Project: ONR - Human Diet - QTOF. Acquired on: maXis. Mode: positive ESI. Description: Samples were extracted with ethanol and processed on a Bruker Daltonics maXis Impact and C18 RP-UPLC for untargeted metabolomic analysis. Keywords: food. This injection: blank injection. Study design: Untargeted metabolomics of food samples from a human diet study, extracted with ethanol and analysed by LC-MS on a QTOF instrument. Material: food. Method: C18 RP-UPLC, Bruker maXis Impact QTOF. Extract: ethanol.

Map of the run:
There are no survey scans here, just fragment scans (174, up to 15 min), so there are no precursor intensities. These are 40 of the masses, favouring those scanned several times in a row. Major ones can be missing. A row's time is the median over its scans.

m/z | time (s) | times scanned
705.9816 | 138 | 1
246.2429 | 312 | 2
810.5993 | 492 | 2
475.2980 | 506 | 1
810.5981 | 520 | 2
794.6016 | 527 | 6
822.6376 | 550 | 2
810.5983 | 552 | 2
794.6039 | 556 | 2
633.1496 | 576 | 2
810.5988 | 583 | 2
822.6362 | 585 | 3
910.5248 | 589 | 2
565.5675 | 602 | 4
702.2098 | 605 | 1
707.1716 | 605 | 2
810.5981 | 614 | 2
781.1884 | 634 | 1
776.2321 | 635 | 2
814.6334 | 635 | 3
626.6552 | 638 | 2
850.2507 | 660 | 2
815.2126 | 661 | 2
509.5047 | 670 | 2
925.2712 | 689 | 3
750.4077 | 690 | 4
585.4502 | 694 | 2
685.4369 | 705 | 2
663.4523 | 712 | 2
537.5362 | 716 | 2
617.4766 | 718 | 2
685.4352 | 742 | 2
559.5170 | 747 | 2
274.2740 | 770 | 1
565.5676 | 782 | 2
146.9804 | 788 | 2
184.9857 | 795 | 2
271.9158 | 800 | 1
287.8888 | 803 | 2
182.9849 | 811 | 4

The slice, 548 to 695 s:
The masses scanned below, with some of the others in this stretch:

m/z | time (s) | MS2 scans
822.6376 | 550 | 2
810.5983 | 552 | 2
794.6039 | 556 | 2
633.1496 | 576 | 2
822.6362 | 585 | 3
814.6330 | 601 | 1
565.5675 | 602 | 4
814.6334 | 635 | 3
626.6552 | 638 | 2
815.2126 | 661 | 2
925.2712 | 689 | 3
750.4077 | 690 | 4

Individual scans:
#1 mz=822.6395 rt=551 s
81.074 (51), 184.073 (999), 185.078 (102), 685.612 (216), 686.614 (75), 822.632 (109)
Lipid: PC O-40:5 (C48H88NO7P, [M+H]+).
Assigned peaks: 822.632 C48H89NO7P+ precursor; 685.612 C45H81O4+; 184.073 C5H15NO4P+

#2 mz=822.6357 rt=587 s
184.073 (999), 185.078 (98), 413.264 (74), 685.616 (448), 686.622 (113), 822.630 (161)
Lipid: PC O-40:5 (C48H88NO7P, [M+H]+).
Assigned peaks: 822.630 C48H89NO7P+ precursor; 685.616 C45H81O4+; 184.073 C5H15NO4P+

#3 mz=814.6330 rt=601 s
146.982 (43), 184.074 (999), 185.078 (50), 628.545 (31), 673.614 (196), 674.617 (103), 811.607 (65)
The ion is C46H89NO8P+.
Assigned peaks: 673.614 C44H81O4+; 184.074 C5H15NO4P+

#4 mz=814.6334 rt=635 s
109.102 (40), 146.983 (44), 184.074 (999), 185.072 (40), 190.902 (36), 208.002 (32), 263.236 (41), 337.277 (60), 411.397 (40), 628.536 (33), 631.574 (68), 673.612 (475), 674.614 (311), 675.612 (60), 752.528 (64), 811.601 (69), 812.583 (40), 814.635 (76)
The ion is C46H89NO8P+. Class: Glycerophospholipids.
Assigned peaks: 814.635 C46H89NO8P+ precursor; 673.612 C44H81O4+; 184.074 C5H15NO4P+; 109.102 C8H13+

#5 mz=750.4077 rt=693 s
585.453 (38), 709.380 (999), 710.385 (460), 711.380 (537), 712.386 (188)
Level 4: C42H50F2N9O2+.
Assigned peaks: 709.380 C40H47F2N8O2+ (loss of C2H3N)

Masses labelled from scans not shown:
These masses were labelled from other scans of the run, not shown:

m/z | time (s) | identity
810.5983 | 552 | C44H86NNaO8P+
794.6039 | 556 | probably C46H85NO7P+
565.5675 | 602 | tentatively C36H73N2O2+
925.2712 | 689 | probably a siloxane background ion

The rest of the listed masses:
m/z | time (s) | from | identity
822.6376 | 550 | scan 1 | PC O-40:5, C48H88NO7P [M+H]+
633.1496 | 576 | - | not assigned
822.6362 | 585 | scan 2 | PC O-40:5, C48H88NO7P [M+H]+
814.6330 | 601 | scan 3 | C46H89NO8P+
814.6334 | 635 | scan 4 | C46H89NO8P+
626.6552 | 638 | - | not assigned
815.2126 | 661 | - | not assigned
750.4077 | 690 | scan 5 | C42H50F2N9O2+